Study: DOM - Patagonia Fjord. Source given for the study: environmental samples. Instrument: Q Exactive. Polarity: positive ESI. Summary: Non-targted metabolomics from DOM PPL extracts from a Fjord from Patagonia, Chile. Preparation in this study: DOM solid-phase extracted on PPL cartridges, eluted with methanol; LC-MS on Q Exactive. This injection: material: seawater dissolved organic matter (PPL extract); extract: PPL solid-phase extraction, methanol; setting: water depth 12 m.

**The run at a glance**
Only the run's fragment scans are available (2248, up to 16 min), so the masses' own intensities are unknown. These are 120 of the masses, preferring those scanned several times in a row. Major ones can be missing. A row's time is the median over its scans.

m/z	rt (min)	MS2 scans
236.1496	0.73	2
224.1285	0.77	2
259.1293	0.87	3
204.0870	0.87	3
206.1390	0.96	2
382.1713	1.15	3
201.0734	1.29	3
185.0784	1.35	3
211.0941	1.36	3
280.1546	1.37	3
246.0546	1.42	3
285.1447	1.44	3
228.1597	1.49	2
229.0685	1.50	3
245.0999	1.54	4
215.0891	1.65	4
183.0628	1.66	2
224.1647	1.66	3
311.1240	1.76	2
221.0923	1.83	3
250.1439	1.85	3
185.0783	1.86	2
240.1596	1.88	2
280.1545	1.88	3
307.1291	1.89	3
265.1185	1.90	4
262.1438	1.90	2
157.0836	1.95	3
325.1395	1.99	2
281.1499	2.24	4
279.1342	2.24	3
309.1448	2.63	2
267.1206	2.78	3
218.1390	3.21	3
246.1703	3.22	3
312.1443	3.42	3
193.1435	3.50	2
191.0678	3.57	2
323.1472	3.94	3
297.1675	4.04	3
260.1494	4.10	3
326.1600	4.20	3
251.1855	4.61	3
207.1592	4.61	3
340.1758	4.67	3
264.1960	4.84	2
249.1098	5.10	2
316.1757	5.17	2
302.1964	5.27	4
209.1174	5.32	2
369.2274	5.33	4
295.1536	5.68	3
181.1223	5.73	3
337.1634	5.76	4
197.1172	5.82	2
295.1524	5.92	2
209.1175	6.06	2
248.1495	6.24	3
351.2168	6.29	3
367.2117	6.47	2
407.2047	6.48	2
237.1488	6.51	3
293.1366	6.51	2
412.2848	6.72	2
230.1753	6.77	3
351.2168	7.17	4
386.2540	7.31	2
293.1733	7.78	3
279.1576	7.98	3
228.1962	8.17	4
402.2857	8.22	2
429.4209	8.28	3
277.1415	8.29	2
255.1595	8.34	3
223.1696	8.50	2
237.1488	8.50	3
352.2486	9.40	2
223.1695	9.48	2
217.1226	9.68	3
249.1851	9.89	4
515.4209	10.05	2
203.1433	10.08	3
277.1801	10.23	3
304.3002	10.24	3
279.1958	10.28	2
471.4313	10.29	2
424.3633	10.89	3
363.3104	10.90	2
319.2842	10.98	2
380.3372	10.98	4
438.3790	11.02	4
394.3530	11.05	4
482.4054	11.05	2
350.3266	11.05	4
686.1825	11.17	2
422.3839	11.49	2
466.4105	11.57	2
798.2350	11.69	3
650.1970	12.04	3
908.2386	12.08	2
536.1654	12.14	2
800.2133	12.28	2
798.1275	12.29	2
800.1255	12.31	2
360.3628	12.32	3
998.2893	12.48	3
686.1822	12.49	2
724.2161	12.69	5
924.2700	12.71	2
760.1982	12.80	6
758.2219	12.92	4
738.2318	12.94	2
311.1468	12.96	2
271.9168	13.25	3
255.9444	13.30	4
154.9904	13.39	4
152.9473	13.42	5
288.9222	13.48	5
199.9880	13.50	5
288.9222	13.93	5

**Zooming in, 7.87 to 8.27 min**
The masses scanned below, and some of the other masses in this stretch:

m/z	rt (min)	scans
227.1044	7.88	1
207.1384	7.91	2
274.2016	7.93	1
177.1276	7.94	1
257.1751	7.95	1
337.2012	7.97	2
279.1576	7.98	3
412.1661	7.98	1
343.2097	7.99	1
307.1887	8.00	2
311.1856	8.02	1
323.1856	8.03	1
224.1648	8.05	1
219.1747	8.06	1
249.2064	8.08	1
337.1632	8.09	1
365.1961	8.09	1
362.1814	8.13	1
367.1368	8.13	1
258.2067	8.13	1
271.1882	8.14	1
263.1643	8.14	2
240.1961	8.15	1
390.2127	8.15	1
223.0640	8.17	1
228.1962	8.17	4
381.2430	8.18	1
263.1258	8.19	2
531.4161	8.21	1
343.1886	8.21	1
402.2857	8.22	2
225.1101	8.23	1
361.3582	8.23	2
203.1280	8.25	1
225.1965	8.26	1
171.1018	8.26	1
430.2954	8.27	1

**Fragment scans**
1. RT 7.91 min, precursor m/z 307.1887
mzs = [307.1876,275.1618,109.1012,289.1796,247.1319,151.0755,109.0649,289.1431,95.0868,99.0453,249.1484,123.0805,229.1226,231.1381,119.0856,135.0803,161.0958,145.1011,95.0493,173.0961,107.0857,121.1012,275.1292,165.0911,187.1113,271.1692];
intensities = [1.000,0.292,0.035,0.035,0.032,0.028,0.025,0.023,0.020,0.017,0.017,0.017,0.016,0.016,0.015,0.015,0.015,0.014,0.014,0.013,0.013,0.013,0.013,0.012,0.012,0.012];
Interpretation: Precursor loses CH4O to 275.1618. By mass alone: 151.0755 C9H11O2+, 135.0803 C9H11O+, 119.0856 C9H11+, 109.1012 C8H13+, 109.0649 C7H9O+.

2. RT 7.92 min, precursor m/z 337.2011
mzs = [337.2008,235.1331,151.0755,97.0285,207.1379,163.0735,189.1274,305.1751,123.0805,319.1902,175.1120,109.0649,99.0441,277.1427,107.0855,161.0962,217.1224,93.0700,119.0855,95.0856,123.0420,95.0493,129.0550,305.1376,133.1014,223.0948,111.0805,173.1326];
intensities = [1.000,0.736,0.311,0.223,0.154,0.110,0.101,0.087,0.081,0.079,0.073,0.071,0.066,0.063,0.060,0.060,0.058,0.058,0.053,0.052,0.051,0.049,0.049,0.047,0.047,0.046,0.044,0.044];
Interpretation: Composition C19H29O5+; not identified further. Estimated probability 1.00.
Assigned peaks:
  337.2008: precursor
  319.1902: C19H27O4+
  305.1751: C18H25O4+
  277.1427: C16H21O4+
  235.1331: C14H19O3+
  217.1224: C14H17O2+
  207.1379: C13H19O2+
  189.1274: C13H17O+
  175.1120: C12H15O+
  173.1326: C13H17+
  161.0962: C11H13O+
  151.0755: C9H11O2+
  133.1014: C10H13+
  129.0550: C6H9O3+
  119.0855: C9H11+
  111.0805: C7H11O+
  109.0649: C7H9O+
  107.0855: C8H11+
  99.0441: C5H7O2+
  97.0285: C5H5O2+
  95.0856: C7H11+
  95.0493: C6H7O+
  93.0700: C7H9+

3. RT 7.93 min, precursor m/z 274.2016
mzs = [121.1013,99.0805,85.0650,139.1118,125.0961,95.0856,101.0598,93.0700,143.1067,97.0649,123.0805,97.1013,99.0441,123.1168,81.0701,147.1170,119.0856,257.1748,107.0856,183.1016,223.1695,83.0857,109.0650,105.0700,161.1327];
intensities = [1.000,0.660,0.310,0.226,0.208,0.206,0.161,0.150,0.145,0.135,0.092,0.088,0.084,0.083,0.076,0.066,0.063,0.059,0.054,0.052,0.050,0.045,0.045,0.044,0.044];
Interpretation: Composition C14H28NO4+; not identified further. Estimated probability 0.98.
Assigned peaks:
  257.1748: C14H25O4+
  161.1327: C12H17+
  147.1170: C11H15+
  143.1067: C8H15O2+
  139.1118: C9H15O+
  125.0961: C8H13O+
  123.1168: C9H15+
  119.0856: C9H11+
  109.0650: C7H9O+
  107.0856: C8H11+
  105.0700: C8H9+
  101.0598: C5H9O2+
  99.0805: C6H11O+
  99.0441: C5H7O2+
  97.1013: C7H13+
  97.0649: C6H9O+
  95.0856: C7H11+
  93.0700: C7H9+
  85.0650: C5H9O+
  83.0857: C6H11+
  81.0701: C6H9+

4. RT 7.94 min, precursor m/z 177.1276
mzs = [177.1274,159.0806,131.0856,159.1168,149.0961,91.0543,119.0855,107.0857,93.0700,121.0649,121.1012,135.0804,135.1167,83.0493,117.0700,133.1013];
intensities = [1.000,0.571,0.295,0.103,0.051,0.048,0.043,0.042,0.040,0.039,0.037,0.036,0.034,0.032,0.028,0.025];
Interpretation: Composition C12H17O+; not identified further.

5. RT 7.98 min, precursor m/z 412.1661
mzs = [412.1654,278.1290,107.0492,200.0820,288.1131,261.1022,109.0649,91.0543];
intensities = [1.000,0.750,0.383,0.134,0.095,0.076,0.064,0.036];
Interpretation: Tentative: Coelenteramide (C25H21N3O3, [M+H]+), OC(Cc1ccc(O)cc1)=Nc1ncc(-c2ccc(O)cc2)nc1Cc1ccccc1, or a close isomer. Compound class: Benzenoids / Benzene and substituted derivatives.
Assigned peaks:
  412.1654: precursor
  288.1131: C18H14N3O+
  278.1290: C17H16N3O+
  261.1022: C17H13N2O+
  200.0820: C11H10N3O+
  107.0492: C7H7O+
  91.0543: C7H7+

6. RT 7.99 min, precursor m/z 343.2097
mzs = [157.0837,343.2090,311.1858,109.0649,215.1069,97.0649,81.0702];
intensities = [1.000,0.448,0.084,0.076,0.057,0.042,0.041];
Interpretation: Ion C16H32NaO6+, likely [M+Na]+ of C16H32O6; structure open. Another ion of the same compound would help confirm this. Estimated probability 0.75.
Assigned peaks:
  343.2090: precursor
  157.0837: C6H14NaO3+
  109.0649: C7H9O+
  97.0649: C6H9O+
  81.0702: C6H9+

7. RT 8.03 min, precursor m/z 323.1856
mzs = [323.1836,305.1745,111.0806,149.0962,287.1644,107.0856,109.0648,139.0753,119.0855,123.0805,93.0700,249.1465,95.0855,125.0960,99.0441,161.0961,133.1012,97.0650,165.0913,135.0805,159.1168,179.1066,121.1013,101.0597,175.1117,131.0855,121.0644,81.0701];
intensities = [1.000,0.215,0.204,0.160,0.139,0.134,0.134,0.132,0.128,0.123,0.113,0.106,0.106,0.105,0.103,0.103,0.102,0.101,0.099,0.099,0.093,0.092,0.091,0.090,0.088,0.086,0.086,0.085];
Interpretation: Composition C18H27O5+; not identified further. Estimated probability 0.98.
Assigned peaks:
  323.1836: precursor
  305.1745: C18H25O4+
  287.1644: C18H23O3+
  179.1066: C11H15O2+
  175.1117: C12H15O+
  165.0913: C10H13O2+
  161.0961: C11H13O+
  159.1168: C12H15+
  149.0962: C10H13O+
  139.0753: C8H11O2+
  135.0805: C9H11O+
  133.1012: C10H13+
  131.0855: C10H11+
  125.0960: C8H13O+
  121.0644: C8H9O+
  119.0855: C9H11+
  111.0806: C7H11O+
  109.0648: C7H9O+
  107.0856: C8H11+
  101.0597: C5H9O2+
  99.0441: C5H7O2+
  97.0650: C6H9O+
  95.0855: C7H11+
  93.0700: C7H9+
  81.0701: C6H9+

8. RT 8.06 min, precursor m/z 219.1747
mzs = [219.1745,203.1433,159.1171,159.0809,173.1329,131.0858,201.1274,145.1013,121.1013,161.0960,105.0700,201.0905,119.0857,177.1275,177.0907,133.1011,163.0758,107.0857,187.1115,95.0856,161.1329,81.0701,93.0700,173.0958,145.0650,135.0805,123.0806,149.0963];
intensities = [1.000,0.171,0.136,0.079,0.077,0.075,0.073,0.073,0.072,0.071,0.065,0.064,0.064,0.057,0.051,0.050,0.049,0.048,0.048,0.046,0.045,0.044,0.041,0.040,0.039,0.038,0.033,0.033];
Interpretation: Composition C15H23O+; not identified further. Estimated probability 1.00.
Assigned peaks:
  219.1745: precursor
  203.1433: C14H19O+
  177.1275: C12H17O+
  173.1329: C13H17+
  161.1329: C12H17+
  161.0960: C11H13O+
  159.1171: C12H15+
  149.0963: C10H13O+
  145.1013: C11H13+
  135.0805: C9H11O+
  133.1011: C10H13+
  131.0858: C10H11+
  119.0857: C9H11+
  107.0857: C8H11+
  105.0700: C8H9+
  95.0856: C7H11+
  93.0700: C7H9+
  81.0701: C6H9+

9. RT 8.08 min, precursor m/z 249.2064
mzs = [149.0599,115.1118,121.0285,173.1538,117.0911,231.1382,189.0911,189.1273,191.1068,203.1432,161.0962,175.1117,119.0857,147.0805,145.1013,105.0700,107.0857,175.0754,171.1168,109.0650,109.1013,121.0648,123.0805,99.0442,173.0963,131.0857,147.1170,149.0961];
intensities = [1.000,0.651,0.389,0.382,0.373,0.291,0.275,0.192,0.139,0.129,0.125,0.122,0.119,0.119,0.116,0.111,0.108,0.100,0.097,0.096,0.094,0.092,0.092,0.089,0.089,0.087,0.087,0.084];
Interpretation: Ion C13H29O4+, likely [M+H]+ of C13H28O4; structure open.

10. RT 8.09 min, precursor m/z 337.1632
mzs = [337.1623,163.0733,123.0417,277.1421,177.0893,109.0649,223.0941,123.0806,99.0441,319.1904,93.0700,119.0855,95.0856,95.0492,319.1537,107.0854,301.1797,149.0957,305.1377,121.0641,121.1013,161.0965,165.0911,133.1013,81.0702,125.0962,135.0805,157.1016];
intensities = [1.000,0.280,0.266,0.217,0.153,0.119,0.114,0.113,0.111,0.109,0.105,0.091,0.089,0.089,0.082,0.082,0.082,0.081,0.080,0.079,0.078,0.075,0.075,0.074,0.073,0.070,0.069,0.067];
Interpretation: Ion C16H26NaO6+, likely [M+Na]+ of C16H26O6; structure open. Estimated probability 0.79.
Assigned peaks:
  337.1623: precursor
  223.0941: C10H16NaO4+
  177.0893: C9H14NaO2+
  165.0911: C10H13O2+
  163.0733: C8H12NaO2+
  161.0965: C11H13O+
  157.1016: C12H13+
  149.0957: C10H13O+
  135.0805: C9H11O+
  133.1013: C10H13+
  125.0962: C8H13O+
  123.0417: C5H8NaO2+
  121.0641: C8H9O+
  119.0855: C9H11+
  109.0649: C7H9O+
  107.0854: C8H11+
  99.0441: C5H7O2+
  95.0856: C7H11+
  95.0492: C6H7O+
  93.0700: C7H9+
  81.0702: C6H9+

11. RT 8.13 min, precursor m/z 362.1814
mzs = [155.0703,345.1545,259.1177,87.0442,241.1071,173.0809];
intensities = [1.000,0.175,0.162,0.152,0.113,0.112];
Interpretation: Tentatively CC1CC(=O)OC(C)CC(=O)OC(C)CC(=O)OC(C)CC(=O)O1 (C16H24O8, [M+NH4]+). Estimated probability 0.60.
Assigned peaks:
  345.1545: C16H25O8+
  259.1177: C12H19O6+
  241.1071: C12H17O5+
  173.0809: C8H13O4+
  155.0703: C8H11O3+
  87.0442: C4H7O2+
Possible structures for C16H24O8 [M+NH4]+ (probability):
  CC1CC(=O)OC(C)CC(=O)OC(C)CC(=O)OC(C)CC(=O)O1: 0.60
  other: 0.40

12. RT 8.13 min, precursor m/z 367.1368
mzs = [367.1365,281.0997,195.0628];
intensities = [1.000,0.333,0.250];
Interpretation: Comes out with scan 11, and together they fit one molecule, C16H24O8, as [M+NH4]+ there and [M+Na]+ here. That would make the ion C16H24NaO8+.
Assigned peaks:
  367.1365: precursor
  281.0997: C12H18NaO6+
  195.0628: C8H12NaO4+

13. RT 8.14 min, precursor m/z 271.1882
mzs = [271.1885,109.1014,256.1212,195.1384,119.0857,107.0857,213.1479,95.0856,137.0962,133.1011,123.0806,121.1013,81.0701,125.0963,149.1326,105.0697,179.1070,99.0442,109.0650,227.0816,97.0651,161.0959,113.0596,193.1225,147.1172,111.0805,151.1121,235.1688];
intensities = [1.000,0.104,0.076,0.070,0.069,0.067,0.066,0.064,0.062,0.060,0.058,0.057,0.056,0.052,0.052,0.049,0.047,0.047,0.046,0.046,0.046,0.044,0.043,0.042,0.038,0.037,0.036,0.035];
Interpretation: Elutes with scan 9, and the two masses fit one molecule, C13H28O4, as [M+H]+ there and [M+Na]+ here. So this ion is probably C13H28NaO4+.
Assigned peaks:
  271.1885: precursor
  151.1121: C10H15O+
  149.1326: C11H17+
  147.1172: C11H15+
  137.0962: C9H13O+
  133.1011: C10H13+
  125.0963: C8H13O+
  119.0857: C9H11+
  113.0596: C6H9O2+
  111.0805: C7H11O+
  109.1014: C8H13+
  109.0650: C7H9O+
  107.0857: C8H11+
  105.0697: C8H9+
  99.0442: C5H7O2+
  97.0651: C6H9O+
  95.0856: C7H11+
  81.0701: C6H9+

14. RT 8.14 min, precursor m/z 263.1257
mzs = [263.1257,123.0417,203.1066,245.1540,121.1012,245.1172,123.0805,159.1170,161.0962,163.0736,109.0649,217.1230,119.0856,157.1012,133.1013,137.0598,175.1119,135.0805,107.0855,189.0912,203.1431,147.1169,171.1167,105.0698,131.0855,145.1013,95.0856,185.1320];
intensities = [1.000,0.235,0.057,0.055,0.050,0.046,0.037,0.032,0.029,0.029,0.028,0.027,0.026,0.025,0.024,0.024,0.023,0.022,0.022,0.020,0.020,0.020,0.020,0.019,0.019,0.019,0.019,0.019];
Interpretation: Ion C13H20NaO4+, likely [M+Na]+ of C13H20O4; structure open. Estimated probability 0.92.
Assigned peaks:
  263.1257: precursor
  203.1066: C13H15O2+
  189.0912: C12H13O2+
  175.1119: C12H15O+
  171.1167: C13H15+
  163.0736: C8H12NaO2+
  161.0962: C11H13O+
  159.1170: C12H15+
  157.1012: C12H13+
  147.1169: C11H15+
  145.1013: C11H13+
  137.0598: C8H9O2+
  135.0805: C9H11O+
  133.1013: C10H13+
  131.0855: C10H11+
  123.0417: C5H8NaO2+
  119.0856: C9H11+
  109.0649: C7H9O+
  107.0855: C8H11+
  105.0698: C8H9+
  95.0856: C7H11+

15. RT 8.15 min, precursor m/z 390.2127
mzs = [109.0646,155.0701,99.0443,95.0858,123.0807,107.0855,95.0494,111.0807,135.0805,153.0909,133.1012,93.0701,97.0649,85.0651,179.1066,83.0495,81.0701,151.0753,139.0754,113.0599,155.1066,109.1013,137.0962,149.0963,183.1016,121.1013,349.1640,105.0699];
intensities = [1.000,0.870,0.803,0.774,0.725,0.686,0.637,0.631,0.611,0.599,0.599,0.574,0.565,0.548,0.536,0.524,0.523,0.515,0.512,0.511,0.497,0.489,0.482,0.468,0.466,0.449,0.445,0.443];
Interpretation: Ion formula probably C18H32NO8+. Estimated probability 0.60.
Assigned peaks:
  183.1016: C10H15O3+
  179.1066: C11H15O2+
  155.1066: C9H15O2+
  155.0701: C8H11O3+
  153.0909: C9H13O2+
  151.0753: C9H11O2+
  149.0963: C10H13O+
  139.0754: C8H11O2+
  137.0962: C9H13O+
  135.0805: C9H11O+
  133.1012: C10H13+
  113.0599: C6H9O2+
  111.0807: C7H11O+
  109.1013: C8H13+
  109.0646: C7H9O+
  107.0855: C8H11+
  105.0699: C8H9+
  99.0443: C5H7O2+
  97.0649: C6H9O+
  95.0858: C7H11+
  95.0494: C6H7O+
  93.0701: C7H9+
  85.0651: C5H9O+
  83.0495: C5H7O+
  81.0701: C6H9+

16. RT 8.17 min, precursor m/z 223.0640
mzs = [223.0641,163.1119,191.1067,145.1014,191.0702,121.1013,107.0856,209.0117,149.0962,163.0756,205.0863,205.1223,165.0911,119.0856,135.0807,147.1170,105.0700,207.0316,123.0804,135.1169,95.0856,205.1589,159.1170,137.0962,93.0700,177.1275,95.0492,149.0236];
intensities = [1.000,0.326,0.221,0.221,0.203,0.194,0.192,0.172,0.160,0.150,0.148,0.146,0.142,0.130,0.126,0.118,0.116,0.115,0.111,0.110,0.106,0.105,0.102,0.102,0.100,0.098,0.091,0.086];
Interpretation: By mass alone: 135.0807 C9H11O+, 119.0856 C9H11+, 107.0856 C8H11+, 105.0700 C8H9+, 95.0856 C7H11+, 95.0492 C6H7O+, 93.0700 C7H9+.

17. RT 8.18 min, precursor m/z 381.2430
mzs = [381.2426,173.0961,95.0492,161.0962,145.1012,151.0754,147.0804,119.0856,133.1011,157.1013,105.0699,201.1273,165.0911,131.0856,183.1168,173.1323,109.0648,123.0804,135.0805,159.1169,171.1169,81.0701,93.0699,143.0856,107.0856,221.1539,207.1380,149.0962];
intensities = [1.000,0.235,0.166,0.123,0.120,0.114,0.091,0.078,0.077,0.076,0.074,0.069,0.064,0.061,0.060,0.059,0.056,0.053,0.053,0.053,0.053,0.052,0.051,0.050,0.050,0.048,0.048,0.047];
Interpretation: Composition C25H33O3+; not identified further. Estimated probability 0.96.
Assigned peaks:
  381.2426: precursor
  221.1539: C14H21O2+
  207.1380: C13H19O2+
  201.1273: C14H17O+
  183.1168: C14H15+
  173.1323: C13H17+
  173.0961: C12H13O+
  171.1169: C13H15+
  165.0911: C10H13O2+
  161.0962: C11H13O+
  159.1169: C12H15+
  157.1013: C12H13+
  151.0754: C9H11O2+
  149.0962: C10H13O+
  147.0804: C10H11O+
  145.1012: C11H13+
  143.0856: C11H11+
  135.0805: C9H11O+
  133.1011: C10H13+
  131.0856: C10H11+
  119.0856: C9H11+
  109.0648: C7H9O+
  107.0856: C8H11+
  105.0699: C8H9+
  95.0492: C6H7O+
  93.0699: C7H9+
  81.0701: C6H9+

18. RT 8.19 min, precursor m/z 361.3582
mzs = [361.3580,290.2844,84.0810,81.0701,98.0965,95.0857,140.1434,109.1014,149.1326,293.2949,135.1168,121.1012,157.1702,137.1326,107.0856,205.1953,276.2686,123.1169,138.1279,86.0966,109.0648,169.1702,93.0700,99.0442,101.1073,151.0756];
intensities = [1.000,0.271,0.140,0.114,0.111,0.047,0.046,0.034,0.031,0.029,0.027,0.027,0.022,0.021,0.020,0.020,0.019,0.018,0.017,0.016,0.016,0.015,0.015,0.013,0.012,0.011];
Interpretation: Ion C24H45N2+, likely [M+H]+ of C24H44N2; structure open. Estimated probability 0.84.
Assigned peaks:
  361.3580: precursor
  293.2949: C19H37N2+
  290.2844: C20H36N+
  276.2686: C19H34N+
  205.1953: C15H25+
  169.1702: C10H21N2+
  157.1702: C9H21N2+
  149.1326: C11H17+
  140.1434: C9H18N+
  138.1279: C9H16N+
  137.1326: C10H17+
  135.1168: C10H15+
  123.1169: C9H15+
  109.1014: C8H13+
  107.0856: C8H11+
  101.1073: C5H13N2+
  98.0965: C6H12N+
  95.0857: C7H11+
  93.0700: C7H9+
  86.0966: C5H12N+
  84.0810: C5H10N+
  81.0701: C6H9+

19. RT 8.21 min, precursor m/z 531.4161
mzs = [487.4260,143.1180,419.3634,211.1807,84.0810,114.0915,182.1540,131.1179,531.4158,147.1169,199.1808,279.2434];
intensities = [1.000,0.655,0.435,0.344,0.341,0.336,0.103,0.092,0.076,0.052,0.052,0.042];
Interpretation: Ion C32H55N2O4+, likely [M+H]+ of C32H54N2O4; structure open. Estimated probability 0.81.
Assigned peaks:
  531.4158: precursor
  487.4260: C31H55N2O2+
  419.3634: C26H47N2O2+
  279.2434: C17H31N2O+
  211.1807: C12H23N2O+
  199.1808: C11H23N2O+
  182.1540: C11H20NO+
  147.1169: C11H15+
  143.1180: C7H15N2O+
  131.1179: C6H15N2O+
  114.0915: C6H12NO+
  84.0810: C5H10N+

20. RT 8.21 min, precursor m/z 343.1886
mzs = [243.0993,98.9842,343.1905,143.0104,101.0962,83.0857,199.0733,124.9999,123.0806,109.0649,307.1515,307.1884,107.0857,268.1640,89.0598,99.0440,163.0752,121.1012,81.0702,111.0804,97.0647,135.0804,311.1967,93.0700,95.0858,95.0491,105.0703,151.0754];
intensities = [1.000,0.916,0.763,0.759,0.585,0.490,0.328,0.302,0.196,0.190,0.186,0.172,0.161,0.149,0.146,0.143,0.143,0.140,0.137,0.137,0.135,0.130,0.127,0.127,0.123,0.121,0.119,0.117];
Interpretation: By mass alone: 151.0754 C9H11O2+, 135.0804 C9H11O+, 111.0804 C7H11O+, 109.0649 C7H9O+, 107.0857 C8H11+, 105.0703 C8H9+, 101.0962 C6H13O+, 99.0440 C5H7O2+, 97.0647 C6H9O+, 95.0858 C7H11+, 95.0491 C6H7O+, 93.0700 C7H9+, 89.0598 C4H9O2+, 83.0857 C6H11+, 81.0702 C6H9+. Ranked ion formulas (unconfirmed): C14H32O7P+, score 0.23; C19H28NaO4+, score 0.14.

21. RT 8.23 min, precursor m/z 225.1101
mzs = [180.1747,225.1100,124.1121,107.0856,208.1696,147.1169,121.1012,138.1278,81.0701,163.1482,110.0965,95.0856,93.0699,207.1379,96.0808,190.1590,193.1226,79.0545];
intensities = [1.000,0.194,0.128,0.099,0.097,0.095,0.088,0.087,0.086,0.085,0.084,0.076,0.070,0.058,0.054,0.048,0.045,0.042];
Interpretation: Ion C10H18NaO4+, likely [M+Na]+ of C10H18O4; structure open. Much of the strong signal is not assigned to this ion.

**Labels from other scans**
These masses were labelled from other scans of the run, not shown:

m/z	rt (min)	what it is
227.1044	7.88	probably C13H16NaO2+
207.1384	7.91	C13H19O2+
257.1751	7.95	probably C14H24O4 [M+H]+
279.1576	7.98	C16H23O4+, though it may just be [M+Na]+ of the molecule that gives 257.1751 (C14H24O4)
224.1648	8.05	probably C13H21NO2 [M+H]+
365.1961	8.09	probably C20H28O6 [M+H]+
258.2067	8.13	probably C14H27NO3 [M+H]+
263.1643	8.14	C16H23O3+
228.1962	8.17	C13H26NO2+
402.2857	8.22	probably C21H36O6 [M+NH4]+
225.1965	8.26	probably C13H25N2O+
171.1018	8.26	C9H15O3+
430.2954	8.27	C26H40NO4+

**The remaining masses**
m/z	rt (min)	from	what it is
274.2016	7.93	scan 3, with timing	probably [M+NH4]+ of the molecule that gives 257.1751 (C14H24O4)
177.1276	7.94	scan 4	probably C12H17O+
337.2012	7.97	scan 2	C19H29O5+
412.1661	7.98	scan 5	tentatively Coelenteramide or an isomer, C25H21N3O3 [M+H]+
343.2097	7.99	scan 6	probably C16H32O6 [M+Na]+
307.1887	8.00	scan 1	unlabelled
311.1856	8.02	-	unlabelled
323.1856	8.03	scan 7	C18H27O5+
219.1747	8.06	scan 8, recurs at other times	C15H23O+ (perhaps background, or a peak's tail)
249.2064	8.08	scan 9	probably C13H28O4 [M+H]+
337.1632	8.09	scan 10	probably C16H26O6 [M+Na]+
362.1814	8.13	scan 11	tentatively CC1CC(=O)OC(C)CC(=O)OC(C)CC(=O)OC(C)CC(=O)O1, C16H24O8 [M+NH4]+
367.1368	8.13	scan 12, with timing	probably [M+Na]+ of the molecule that gives 362.1814 (tentatively CC1CC(=O)OC(C)CC(=O)OC(C)CC(=O)OC(C)CC(=O)O1)
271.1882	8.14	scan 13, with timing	probably [M+Na]+ of the molecule that gives 249.2064 (C13H28O4)
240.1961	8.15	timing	probably [M+H-H2O]+ of the molecule that gives 258.2067 (C14H27NO3)
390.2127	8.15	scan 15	tentatively C18H32NO8+
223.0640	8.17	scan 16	unlabelled
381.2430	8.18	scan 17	C25H33O3+
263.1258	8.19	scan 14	probably C13H20O4 [M+Na]+
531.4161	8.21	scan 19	probably C32H54N2O4 [M+H]+
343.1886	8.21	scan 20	unlabelled
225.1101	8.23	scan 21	probably C10H18O4 [M+Na]+ (the spectrum may be mixed)
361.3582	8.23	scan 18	probably C24H44N2 [M+H]+
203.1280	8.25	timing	probably [M+H]+ of the molecule that gives 225.1101 (C10H18O4)

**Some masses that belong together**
- At 7.95 min, 2 masses probably come from one molecule, C14H24O4: 257.1751 [M+H]+ and 274.2016 [M+NH4]+.
- At 8.08 min, 2 masses probably come from one molecule, C13H28O4: 249.2064 [M+H]+ and 271.1882 [M+Na]+.
- At 8.13 min, 2 masses probably come from one molecule, tentatively CC1CC(=O)OC(C)CC(=O)OC(C)CC(=O)OC(C)CC(=O)O1 (C16H24O8): 362.1814 [M+NH4]+ and 367.1368 [M+Na]+.
- At 8.13 min, 2 masses probably come from one molecule, C14H27NO3: 258.2067 [M+H]+ and 240.1961 [M+H-H2O]+.
- At 8.23 min, 2 masses probably come from one molecule, C10H18O4: 225.1101 [M+Na]+ and 203.1280 [M+H]+.